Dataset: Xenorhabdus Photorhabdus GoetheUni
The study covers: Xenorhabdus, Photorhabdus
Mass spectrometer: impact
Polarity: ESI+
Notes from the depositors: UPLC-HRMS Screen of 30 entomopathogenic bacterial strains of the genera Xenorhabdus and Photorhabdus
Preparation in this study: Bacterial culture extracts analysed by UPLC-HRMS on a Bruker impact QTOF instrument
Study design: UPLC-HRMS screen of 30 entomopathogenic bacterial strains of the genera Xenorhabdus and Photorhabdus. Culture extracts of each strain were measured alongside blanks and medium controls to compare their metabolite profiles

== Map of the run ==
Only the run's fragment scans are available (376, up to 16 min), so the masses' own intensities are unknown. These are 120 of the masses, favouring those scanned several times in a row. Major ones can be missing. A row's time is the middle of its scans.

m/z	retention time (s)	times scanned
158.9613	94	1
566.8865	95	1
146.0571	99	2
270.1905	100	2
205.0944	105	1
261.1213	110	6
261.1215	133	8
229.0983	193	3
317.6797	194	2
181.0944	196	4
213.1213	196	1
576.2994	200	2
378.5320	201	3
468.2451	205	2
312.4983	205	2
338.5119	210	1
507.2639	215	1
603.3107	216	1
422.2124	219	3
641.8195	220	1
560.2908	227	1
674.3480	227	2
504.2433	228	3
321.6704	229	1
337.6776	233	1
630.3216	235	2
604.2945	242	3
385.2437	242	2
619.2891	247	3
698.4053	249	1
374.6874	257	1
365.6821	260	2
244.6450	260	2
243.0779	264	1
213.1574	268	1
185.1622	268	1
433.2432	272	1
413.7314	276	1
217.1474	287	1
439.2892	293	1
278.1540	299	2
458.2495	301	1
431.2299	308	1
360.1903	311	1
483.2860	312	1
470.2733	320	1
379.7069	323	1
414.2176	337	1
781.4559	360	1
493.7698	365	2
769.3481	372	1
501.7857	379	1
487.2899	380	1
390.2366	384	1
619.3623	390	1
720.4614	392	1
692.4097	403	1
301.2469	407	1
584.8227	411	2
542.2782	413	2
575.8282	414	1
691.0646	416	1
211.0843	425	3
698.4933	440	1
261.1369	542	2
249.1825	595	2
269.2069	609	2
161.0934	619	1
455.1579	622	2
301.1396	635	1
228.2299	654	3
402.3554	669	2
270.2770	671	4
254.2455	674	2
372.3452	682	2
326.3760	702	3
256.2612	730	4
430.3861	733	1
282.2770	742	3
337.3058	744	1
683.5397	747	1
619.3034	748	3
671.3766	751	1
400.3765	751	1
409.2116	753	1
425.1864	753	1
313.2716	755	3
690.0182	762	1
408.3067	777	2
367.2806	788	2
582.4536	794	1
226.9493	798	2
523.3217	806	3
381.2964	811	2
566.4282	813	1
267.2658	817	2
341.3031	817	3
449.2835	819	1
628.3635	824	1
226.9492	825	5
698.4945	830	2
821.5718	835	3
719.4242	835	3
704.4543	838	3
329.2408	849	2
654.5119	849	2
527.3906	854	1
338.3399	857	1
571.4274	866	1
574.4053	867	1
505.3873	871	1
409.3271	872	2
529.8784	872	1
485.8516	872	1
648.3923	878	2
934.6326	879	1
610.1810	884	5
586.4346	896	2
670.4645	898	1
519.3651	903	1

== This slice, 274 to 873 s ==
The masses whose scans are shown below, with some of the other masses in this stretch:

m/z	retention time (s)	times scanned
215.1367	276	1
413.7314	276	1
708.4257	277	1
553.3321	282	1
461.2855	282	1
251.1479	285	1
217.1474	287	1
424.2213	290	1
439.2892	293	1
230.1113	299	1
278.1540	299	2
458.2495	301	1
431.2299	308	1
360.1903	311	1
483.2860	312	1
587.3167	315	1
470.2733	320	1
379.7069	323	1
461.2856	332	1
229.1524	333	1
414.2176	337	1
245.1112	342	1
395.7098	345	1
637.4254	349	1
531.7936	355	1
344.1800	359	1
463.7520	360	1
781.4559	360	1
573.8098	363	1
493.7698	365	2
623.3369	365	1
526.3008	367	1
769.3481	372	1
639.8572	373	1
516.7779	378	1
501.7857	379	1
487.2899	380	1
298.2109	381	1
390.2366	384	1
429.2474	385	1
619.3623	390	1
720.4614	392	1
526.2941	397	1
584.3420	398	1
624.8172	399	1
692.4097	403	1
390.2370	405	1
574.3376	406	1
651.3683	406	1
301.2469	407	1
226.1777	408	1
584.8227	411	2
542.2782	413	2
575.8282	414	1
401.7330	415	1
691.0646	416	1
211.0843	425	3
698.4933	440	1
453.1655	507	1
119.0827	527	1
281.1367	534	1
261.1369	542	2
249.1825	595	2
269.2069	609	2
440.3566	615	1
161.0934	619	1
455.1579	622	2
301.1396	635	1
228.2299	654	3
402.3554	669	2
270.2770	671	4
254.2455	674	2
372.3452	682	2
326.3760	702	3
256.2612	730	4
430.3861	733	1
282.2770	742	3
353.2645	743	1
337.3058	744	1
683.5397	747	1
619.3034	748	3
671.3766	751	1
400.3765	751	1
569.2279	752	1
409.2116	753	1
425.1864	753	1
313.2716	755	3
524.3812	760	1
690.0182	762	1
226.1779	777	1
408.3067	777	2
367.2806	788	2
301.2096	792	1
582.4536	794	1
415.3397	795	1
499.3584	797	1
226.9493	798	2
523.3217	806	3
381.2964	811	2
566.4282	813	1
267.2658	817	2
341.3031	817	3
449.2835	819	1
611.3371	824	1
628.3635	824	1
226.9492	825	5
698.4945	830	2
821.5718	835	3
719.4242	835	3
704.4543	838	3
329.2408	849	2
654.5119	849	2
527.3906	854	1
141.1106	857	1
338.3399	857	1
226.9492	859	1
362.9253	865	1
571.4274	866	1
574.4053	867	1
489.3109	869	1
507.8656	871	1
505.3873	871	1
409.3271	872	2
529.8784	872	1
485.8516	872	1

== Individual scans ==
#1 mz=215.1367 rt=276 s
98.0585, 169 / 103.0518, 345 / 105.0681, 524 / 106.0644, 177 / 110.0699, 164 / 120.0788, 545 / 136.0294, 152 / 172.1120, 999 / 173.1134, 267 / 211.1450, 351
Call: Ion formula probably C10H19N2O3+. Possibly formed in the source.

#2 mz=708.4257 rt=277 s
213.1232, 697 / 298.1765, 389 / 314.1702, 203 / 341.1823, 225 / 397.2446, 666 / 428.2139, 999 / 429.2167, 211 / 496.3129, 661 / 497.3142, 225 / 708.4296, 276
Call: [M+H]+ of C34H57N7O9; probably CC(C)C(NC(=O)C(NC(=O)C1CCCN1C(=O)C(N)C(C)O)C(C)C)C(=O)NC(C(=O)N1CCCC1C(=O)N1CCCC1C(=O)O)C(C)C or a near isomer. (p = 0.73) Likely class: Polypeptides.

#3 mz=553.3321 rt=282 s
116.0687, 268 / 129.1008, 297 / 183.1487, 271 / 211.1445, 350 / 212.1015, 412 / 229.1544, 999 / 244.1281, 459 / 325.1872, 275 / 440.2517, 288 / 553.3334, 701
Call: Ion C26H45N6O7+, likely [M+H]+ of C26H44N6O7; structure open. This scan alone may not settle the call. (p = 0.89)

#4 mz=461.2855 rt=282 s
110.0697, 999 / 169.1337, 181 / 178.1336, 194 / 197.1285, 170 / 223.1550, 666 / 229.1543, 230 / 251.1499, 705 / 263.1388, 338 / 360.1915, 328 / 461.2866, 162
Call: Ion formula probably C23H37N6O4+. (p = 0.57)

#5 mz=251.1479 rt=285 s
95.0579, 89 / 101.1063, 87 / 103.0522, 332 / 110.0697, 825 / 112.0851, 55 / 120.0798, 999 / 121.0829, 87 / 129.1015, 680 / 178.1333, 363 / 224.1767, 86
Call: Small ions: 101.1063 C5H13N2+. Candidate ion formulas, none certain: C12H19N4O2+ 0.10.

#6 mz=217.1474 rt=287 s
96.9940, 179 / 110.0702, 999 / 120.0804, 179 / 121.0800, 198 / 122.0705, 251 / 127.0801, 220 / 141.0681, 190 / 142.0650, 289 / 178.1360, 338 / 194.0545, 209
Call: Unknown.

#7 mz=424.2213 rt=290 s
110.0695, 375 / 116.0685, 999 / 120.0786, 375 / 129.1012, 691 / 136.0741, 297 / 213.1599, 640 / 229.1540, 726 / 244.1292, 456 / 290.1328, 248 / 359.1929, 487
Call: Small ions: 116.0685 C5H10NO2+. Candidate ion formulas, none certain: C24H30N3O4+ 0.25.

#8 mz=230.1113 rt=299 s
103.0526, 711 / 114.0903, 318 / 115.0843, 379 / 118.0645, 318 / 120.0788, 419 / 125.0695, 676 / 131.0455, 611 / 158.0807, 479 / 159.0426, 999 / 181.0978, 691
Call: Small ions: 115.0843 C5H11N2O+.

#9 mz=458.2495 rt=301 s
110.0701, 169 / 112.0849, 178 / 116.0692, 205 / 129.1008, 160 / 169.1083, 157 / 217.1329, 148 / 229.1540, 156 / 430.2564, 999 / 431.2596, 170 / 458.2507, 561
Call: Ion formula probably C22H32N7O4+. This scan alone may not settle the call. (p = 0.69)

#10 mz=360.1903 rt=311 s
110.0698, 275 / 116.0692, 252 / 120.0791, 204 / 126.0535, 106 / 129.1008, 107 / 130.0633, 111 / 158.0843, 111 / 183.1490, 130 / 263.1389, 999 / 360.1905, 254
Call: Peaks explained: 120.0791 C8H10N+, 116.0692 C5H10NO2+, 110.0698 C5H8N3+. Ion formula probably C19H26N3O4+. (p = 0.58)

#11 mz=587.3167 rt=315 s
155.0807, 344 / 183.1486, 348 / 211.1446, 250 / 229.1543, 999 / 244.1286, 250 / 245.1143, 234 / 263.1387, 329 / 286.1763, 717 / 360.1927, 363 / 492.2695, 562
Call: Ion C29H43N6O7+, likely [M+H]+ of C29H42N6O7; structure open. (p = 0.87). Likely class: Polypeptides. This scan alone may not settle the call.
Structure candidates for C29H42N6O7 [M+H]+, most likely first: CC(C)CC(NC(=O)C1CCCN1C(=O)C(Cc1ccccc1)NC(=O)C1CCCN1C(=O)CN)C(=O)NCC(=O)O (in silico): 0.10; CCC(C)C(NC(=O)C1CCCN1C(=O)C(Cc1ccccc1)NC(=O)C1CCCN1C(=O)CN)C(=O)NCC(=O)O (in silico): 0.05; something else: 0.85

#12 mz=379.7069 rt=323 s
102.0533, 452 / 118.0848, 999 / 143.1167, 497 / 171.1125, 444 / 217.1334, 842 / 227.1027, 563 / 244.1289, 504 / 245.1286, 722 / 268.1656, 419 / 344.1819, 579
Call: Small ions: 118.0848 C5H12NO2+, 102.0533 C4H8NO2+.

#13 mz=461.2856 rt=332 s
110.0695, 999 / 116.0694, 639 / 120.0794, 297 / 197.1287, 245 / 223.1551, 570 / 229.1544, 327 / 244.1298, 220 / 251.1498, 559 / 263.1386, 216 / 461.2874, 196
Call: Small ions: 116.0694 C5H10NO2+.

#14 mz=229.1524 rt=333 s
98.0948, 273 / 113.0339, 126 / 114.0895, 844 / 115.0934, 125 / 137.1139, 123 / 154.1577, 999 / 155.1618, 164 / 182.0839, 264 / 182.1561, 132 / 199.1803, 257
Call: Composition C11H21N2O3+; not identified further. This scan alone may not settle the call. (p = 0.91)

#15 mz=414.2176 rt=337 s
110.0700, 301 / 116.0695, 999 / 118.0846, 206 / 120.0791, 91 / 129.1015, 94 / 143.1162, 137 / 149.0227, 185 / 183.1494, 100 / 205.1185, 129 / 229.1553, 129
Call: Small ions: 118.0846 C5H12NO2+, 116.0695 C5H10NO2+.

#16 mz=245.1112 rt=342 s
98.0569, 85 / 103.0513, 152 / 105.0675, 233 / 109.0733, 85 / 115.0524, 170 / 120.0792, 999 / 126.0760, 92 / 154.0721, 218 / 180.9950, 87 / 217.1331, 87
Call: Candidate ion formulas, none certain: C10H17N2O5+ 0.15.

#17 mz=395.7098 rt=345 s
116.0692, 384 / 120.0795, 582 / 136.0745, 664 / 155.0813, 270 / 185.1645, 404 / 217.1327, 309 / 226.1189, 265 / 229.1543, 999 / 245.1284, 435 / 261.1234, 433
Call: Small ions: 116.0692 C5H10NO2+.

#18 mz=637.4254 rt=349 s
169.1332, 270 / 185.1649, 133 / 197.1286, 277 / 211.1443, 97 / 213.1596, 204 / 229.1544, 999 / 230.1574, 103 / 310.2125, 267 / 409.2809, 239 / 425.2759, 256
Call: Fragment formulas: 425.2759 C21H37N4O5+, 409.2809 C21H37N4O4+, 185.1649 C10H21N2O+, 169.1332 C9H17N2O+. Ion C32H57N6O7+, likely [M+H]+ of C32H56N6O7; structure open. (p = 0.84)

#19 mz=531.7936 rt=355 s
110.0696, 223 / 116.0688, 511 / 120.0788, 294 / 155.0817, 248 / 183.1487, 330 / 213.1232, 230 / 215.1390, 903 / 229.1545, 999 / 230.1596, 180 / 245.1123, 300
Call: Small ions: 116.0688 C5H10NO2+.

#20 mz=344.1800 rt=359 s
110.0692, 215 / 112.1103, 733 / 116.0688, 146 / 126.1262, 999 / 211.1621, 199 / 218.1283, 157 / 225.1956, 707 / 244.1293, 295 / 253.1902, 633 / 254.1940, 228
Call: Small ions: 126.1262 C8H16N+, 116.0688 C5H10NO2+, 112.1103 C7H14N+. Candidate ion formulas, none certain: C15H26N3O6+ 0.13.

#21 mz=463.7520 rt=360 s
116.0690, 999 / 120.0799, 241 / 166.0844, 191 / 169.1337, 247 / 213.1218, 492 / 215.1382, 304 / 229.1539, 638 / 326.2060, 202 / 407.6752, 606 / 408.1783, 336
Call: Small ions: 169.1337 C9H17N2O+, 116.0690 C5H10NO2+.

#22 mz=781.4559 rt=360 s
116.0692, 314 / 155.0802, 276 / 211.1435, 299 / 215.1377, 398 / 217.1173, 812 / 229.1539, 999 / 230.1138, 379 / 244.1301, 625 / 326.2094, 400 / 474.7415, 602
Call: Small ions: 116.0692 C5H10NO2+.

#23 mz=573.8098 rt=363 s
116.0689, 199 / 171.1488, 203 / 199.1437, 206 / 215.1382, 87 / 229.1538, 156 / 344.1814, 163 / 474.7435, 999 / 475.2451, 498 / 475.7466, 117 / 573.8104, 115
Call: Small ions: 116.0689 C5H10NO2+.

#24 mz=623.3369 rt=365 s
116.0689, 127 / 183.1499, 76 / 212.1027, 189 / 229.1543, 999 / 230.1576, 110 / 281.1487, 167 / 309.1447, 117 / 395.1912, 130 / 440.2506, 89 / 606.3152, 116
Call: Fragment formulas: 395.1912 C18H27N4O6+, 116.0689 C5H10NO2+. Ion C29H47N6O9+, likely [M+H]+ of C29H46N6O9; structure open. (p = 0.78)

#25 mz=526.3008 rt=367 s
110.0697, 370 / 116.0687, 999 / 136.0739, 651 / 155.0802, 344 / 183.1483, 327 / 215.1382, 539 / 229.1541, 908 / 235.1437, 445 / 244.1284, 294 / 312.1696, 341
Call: Small ions: 116.0687 C5H10NO2+.

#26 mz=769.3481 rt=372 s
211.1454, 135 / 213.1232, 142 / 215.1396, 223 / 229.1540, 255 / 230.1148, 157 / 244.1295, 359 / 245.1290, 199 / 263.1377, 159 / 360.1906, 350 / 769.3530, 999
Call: Ion C39H50N6NaO9+, likely [M+Na]+ of C39H50N6O9; structure open. (p = 0.88) Likely class: Polypeptides. This ion alone may not settle the call.

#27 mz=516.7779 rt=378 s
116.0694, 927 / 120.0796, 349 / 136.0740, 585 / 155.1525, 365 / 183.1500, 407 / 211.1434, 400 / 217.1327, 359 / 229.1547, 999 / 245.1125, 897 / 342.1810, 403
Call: Small ions: 155.1525 C9H19N2+, 116.0694 C5H10NO2+.

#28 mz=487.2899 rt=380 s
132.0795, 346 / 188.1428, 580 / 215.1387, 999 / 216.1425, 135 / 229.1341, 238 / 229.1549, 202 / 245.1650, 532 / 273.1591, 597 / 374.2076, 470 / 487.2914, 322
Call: Ion C26H39N4O5+, likely [M+H]+ of C26H38N4O5; structure open. (p = 0.76)

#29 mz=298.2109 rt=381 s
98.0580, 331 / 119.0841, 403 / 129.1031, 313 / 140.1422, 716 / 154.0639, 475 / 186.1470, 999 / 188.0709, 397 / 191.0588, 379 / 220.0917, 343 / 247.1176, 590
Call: Small ions: 140.1422 C9H18N+.

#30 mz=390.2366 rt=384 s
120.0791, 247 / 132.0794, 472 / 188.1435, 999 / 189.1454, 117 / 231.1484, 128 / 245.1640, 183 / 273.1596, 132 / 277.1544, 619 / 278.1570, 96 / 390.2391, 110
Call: Fragment formulas: 188.1435 C13H18N+, 132.0794 C9H10N+, 120.0791 C8H10N+. Ion formula probably C21H32N3O4+. (p = 0.78)

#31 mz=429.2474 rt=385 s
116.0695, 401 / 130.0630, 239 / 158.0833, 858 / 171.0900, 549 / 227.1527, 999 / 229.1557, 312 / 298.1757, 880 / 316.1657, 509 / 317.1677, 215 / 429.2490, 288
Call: Ion C23H33N4O4+, likely [M+H]+ of C23H32N4O4; structure open. (p = 0.80)

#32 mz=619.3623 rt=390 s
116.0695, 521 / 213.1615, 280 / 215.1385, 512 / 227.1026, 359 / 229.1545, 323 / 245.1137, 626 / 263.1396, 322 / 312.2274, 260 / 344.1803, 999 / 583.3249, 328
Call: Small ions: 116.0695 C5H10NO2+.

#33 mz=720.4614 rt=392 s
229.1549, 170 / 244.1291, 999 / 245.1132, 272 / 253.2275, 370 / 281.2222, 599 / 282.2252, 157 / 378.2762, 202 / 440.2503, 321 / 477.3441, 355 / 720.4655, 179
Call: No annotation.

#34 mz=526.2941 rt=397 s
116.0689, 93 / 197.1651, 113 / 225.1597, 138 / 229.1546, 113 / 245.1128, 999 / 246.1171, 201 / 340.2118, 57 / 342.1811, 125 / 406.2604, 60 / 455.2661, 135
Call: Ion formula probably C23H40N7O7+. This spectrum alone may not be enough to confirm it. (p = 0.61)

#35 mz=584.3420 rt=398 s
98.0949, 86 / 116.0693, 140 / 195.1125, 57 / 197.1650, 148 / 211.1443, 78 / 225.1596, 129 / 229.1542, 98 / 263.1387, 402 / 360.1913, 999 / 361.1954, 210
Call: Ion C31H46N5O6+, likely [M+H]+ of C31H45N5O6; structure open. (p = 0.89) Likely class: Polypeptides. This scan alone may not settle the call.

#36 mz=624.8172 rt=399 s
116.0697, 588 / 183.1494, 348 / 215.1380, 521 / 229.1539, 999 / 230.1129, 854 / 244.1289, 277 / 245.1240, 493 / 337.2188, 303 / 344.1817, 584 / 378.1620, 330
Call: Small ions: 116.0697 C5H10NO2+.

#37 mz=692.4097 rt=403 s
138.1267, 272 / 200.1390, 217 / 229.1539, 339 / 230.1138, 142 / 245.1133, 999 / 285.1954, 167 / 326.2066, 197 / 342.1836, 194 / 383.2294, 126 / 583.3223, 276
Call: Unknown.

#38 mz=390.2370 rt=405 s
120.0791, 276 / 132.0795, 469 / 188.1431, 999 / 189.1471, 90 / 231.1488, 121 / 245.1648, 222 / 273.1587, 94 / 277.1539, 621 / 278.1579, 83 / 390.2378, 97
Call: Ion formula probably C21H32N3O4+. (p = 0.78)

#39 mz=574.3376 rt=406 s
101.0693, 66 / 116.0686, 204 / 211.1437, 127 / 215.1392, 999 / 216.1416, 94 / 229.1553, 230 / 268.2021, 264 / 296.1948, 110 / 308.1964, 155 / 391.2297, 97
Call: Small ions: 116.0686 C5H10NO2+, 101.0693 C4H9N2O+.

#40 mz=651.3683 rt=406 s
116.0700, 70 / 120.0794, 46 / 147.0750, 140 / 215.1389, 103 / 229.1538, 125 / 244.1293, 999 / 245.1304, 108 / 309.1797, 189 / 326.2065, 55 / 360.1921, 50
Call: Ion C31H51N6O9+, likely [M+H]+ of C31H50N6O9; structure open. (p = 0.85).
Structure candidates for C31H50N6O9 [M+H]+, most likely first: CCCCCC=CC(=O)NC(CO)C(=O)N1CCCC1C(=O)NC(C(=O)N1CCCC1C(=O)NC(CCC(N)=O)C(=O)O)C(C)C (in silico): 0.14; something else: 0.86

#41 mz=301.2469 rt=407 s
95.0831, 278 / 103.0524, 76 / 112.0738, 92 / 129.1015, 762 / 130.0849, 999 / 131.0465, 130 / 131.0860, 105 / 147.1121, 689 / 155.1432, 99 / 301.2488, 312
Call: Likely Lys-C10:0, CCCCCCCCCC(=O)NC(CCCCN)C(=O)O (C16H32N2O3, [M+H]+). (p = 0.72). Likely class: Carboxylic acids and derivatives.
Structure candidates for C16H32N2O3 [M+H]+, most likely first: Lys-C10:0, CCCCCCCCCC(=O)NC(CCCCN)C(=O)O: 0.72; something else: 0.28

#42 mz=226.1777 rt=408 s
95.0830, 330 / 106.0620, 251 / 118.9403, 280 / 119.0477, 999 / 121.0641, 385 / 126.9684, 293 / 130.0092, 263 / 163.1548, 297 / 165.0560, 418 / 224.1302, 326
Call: Ion formula probably C13H24NO2+. This scan alone may not settle the call. Much of the strong signal is not assigned to this ion.

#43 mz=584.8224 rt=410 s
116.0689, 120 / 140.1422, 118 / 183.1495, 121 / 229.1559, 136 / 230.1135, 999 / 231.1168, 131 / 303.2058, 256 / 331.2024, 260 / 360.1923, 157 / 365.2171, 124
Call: Small ions: 140.1422 C9H18N+, 116.0689 C5H10NO2+.

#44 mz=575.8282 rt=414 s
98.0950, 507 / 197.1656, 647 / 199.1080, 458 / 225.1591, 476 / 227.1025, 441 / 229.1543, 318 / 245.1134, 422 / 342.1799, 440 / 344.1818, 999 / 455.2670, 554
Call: Small ions: 98.0950 C6H12N+.

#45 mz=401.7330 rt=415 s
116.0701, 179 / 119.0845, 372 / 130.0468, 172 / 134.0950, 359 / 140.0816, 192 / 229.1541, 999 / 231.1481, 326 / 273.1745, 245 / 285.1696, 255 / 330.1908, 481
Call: Small ions: 116.0701 C5H10NO2+.

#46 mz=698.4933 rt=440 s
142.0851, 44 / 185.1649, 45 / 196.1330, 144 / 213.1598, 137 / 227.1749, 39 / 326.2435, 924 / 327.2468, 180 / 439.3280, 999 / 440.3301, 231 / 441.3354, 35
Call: Ion C38H64N7O5+, likely [M+H]+ of C38H63N7O5; structure open. (p = 0.82) Likely class: Carboxylic acids and derivatives. This scan alone may not settle the call.

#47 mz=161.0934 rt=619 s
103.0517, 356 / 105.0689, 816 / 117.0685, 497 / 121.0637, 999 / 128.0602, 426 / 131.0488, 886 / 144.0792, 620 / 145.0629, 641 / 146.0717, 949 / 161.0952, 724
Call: Ion formula probably C11H13O+. This scan alone may not settle the call. (p = 0.81)

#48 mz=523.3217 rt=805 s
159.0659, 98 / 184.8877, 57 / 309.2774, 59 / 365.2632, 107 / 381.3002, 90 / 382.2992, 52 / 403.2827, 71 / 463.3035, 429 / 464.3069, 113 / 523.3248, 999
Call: Assigned ions: 381.3002 C23H41O4+, 309.2774 C20H37O2+. Ion C27H48NaO8+, likely [M+Na]+ of C27H48O8; structure open. (p = 0.95).
Structure candidates for C27H48O8 [M+Na]+, most likely first: 2,3-diacetyloxypropyl 12-acetyloxyoctadecanoate, CCCCCCC(CCCCCCCCCCC(=O)OCC(COC(C)=O)OC(C)=O)OC(C)=O: 0.18; 2,3-diacetyloxypropyl 3-acetyloxyoctadecanoate, CCCCCCCCCCCCCCCC(CC(=O)OCC(COC(C)=O)OC(C)=O)OC(C)=O: 0.16; CCCCCCCC(CCCCCCCCCC(=O)OCC(COC(C)=O)OC(C)=O)OC(C)=O: 0.07; 2,3-diacetyloxypropyl 10-acetyloxyoctadecanoate, CCCCCCCCC(CCCCCCCCC(=O)OCC(COC(C)=O)OC(C)=O)OC(C)=O: 0.05; 1,3-diacetyloxypropan-2-yl 12-acetyloxyoctadecanoate, CCCCCCC(CCCCCCCCCCC(=O)OC(COC(C)=O)COC(C)=O)OC(C)=O: 0.04; something else: 0.50

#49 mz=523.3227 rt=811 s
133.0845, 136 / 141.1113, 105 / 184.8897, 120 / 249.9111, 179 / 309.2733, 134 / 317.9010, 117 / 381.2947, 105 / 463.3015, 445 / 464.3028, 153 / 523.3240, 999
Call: Precursor loses C2H4O2 to 463.3015. Ion formula probably C27H48NaO8+.

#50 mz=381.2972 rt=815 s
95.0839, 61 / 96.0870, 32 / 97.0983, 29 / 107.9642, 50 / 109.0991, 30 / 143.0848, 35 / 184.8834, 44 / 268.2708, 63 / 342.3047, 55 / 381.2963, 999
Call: Composition C21H42NaO4+; not identified further. This scan alone may not settle the call.

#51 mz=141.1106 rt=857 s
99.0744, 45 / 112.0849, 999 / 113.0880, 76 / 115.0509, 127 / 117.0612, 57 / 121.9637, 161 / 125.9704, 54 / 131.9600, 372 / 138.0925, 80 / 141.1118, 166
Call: Ion C6H13N4+, likely [M+H]+ of C6H12N4; structure open. (p = 0.85).
Structure candidates for C6H12N4 [M+H]+, most likely first: Methenamine, C1N2CN3CN1CN(C2)C3: 0.42; 1,3,5-triazatricyclo[3.3.1.03,7]nonan-7-amine, NC12CN3CN(CN1C3)C2: 0.05; 1,3,5,7-tetrazatricyclo[5.1.1.13,5]decane, C1N2CN1CN1CN(C1)C2: 0.03; something else: 0.50

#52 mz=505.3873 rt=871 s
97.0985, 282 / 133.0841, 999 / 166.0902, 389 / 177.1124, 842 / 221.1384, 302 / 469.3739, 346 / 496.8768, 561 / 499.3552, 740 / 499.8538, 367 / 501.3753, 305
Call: Small ions: 97.0985 C7H13+.

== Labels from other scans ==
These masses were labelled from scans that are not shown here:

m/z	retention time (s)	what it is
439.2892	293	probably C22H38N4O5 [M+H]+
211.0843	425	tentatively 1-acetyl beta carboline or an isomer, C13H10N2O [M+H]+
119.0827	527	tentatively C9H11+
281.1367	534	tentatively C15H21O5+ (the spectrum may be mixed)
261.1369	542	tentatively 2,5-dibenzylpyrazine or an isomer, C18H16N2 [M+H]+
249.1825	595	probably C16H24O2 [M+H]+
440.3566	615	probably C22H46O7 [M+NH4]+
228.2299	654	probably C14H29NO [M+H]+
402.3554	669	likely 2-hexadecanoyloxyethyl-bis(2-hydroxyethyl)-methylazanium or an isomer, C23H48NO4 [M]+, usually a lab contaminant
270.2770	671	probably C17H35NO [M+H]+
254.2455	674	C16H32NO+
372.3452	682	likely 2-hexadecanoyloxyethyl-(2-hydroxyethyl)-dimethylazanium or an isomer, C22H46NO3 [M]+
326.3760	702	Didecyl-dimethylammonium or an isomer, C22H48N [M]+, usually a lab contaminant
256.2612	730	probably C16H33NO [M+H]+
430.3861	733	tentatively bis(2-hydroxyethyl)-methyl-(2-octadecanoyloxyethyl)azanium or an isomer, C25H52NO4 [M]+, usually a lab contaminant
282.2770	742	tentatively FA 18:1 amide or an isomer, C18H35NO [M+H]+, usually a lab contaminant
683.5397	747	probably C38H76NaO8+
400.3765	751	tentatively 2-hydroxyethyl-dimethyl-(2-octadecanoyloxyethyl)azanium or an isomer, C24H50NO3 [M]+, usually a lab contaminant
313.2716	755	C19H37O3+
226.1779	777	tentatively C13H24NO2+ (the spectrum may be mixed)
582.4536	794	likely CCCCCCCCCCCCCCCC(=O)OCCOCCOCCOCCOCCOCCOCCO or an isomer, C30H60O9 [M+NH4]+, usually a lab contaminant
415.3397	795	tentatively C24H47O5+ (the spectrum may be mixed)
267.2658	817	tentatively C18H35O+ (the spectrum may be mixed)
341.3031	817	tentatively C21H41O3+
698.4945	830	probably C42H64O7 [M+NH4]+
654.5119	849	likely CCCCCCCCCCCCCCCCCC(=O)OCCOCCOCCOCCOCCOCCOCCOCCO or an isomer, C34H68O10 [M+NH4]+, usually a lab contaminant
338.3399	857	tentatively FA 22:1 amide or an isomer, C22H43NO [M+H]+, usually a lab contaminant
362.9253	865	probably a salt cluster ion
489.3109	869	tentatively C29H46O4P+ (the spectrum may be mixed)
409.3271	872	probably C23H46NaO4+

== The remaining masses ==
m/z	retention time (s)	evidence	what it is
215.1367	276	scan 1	tentatively C10H19N2O3+
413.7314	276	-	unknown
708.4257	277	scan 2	likely CC(C)C(NC(=O)C(NC(=O)C1CCCN1C(=O)C(N)C(C)O)C(C)C)C(=O)NC(C(=O)N1CCCC1C(=O)N1CCCC1C(=O)O)C(C)C or an isomer, C34H57N7O9 [M+H]+
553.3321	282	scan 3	probably C26H44N6O7 [M+H]+
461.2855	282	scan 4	tentatively C23H37N6O4+
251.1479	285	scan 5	unknown
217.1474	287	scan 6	unknown
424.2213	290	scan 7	unknown
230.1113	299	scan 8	unknown
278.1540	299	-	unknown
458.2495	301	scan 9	tentatively C22H32N7O4+
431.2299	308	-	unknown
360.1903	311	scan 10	tentatively C19H26N3O4+
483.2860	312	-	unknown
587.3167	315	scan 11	probably C29H42N6O7 [M+H]+
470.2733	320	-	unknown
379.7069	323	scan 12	unknown
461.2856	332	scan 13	unknown
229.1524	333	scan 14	probably C11H21N2O3+
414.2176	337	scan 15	unknown
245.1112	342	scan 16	unknown
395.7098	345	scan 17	unknown
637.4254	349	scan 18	probably C32H56N6O7 [M+H]+
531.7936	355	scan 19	unknown
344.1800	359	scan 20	unknown
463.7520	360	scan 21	unknown
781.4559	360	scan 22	unknown
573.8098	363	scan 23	unknown
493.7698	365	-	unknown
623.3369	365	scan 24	probably C29H46N6O9 [M+H]+
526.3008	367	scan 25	unknown
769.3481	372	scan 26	probably C39H50N6O9 [M+Na]+
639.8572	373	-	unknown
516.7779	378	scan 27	unknown
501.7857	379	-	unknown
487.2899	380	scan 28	probably C26H38N4O5 [M+H]+
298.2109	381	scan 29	unknown
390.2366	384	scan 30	tentatively C21H32N3O4+
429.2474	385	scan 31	probably C23H32N4O4 [M+H]+
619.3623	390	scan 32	unknown
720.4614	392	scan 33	unknown
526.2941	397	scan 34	tentatively C23H40N7O7+
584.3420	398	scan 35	probably C31H45N5O6 [M+H]+
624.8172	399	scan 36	unknown
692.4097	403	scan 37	unknown
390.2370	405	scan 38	tentatively C21H32N3O4+
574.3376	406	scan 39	unknown
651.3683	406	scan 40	probably C31H50N6O9 [M+H]+
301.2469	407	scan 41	likely Lys-C10:0, C16H32N2O3 [M+H]+
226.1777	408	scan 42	tentatively C13H24NO2+ (the spectrum may be mixed)
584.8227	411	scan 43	unknown
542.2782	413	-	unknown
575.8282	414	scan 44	unknown
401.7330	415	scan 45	unknown
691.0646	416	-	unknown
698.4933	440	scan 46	probably C38H63N7O5 [M+H]+
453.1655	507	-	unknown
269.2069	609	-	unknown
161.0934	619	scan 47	tentatively C11H13O+
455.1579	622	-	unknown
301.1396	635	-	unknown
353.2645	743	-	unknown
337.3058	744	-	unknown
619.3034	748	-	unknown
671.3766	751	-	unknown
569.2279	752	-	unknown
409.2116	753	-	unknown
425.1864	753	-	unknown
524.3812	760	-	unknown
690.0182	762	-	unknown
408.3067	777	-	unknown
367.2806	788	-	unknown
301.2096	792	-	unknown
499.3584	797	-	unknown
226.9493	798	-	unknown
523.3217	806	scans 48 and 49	probably C27H48O8 [M+Na]+
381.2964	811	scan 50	probably C21H42NaO4+
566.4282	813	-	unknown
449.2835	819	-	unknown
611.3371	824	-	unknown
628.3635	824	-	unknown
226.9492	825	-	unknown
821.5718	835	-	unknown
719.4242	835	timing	probably [M+K]+ of the molecule that gives 698.4945 (C42H64O7)
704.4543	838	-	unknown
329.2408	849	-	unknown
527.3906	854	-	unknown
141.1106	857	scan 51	probably C6H12N4 [M+H]+
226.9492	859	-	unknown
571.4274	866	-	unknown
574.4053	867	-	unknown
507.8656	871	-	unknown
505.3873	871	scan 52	unknown
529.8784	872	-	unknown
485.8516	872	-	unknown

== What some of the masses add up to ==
- At 830 s, 2 masses probably come from one molecule, C42H64O7: 698.4945 [M+NH4]+ and 719.4242 [M+K]+.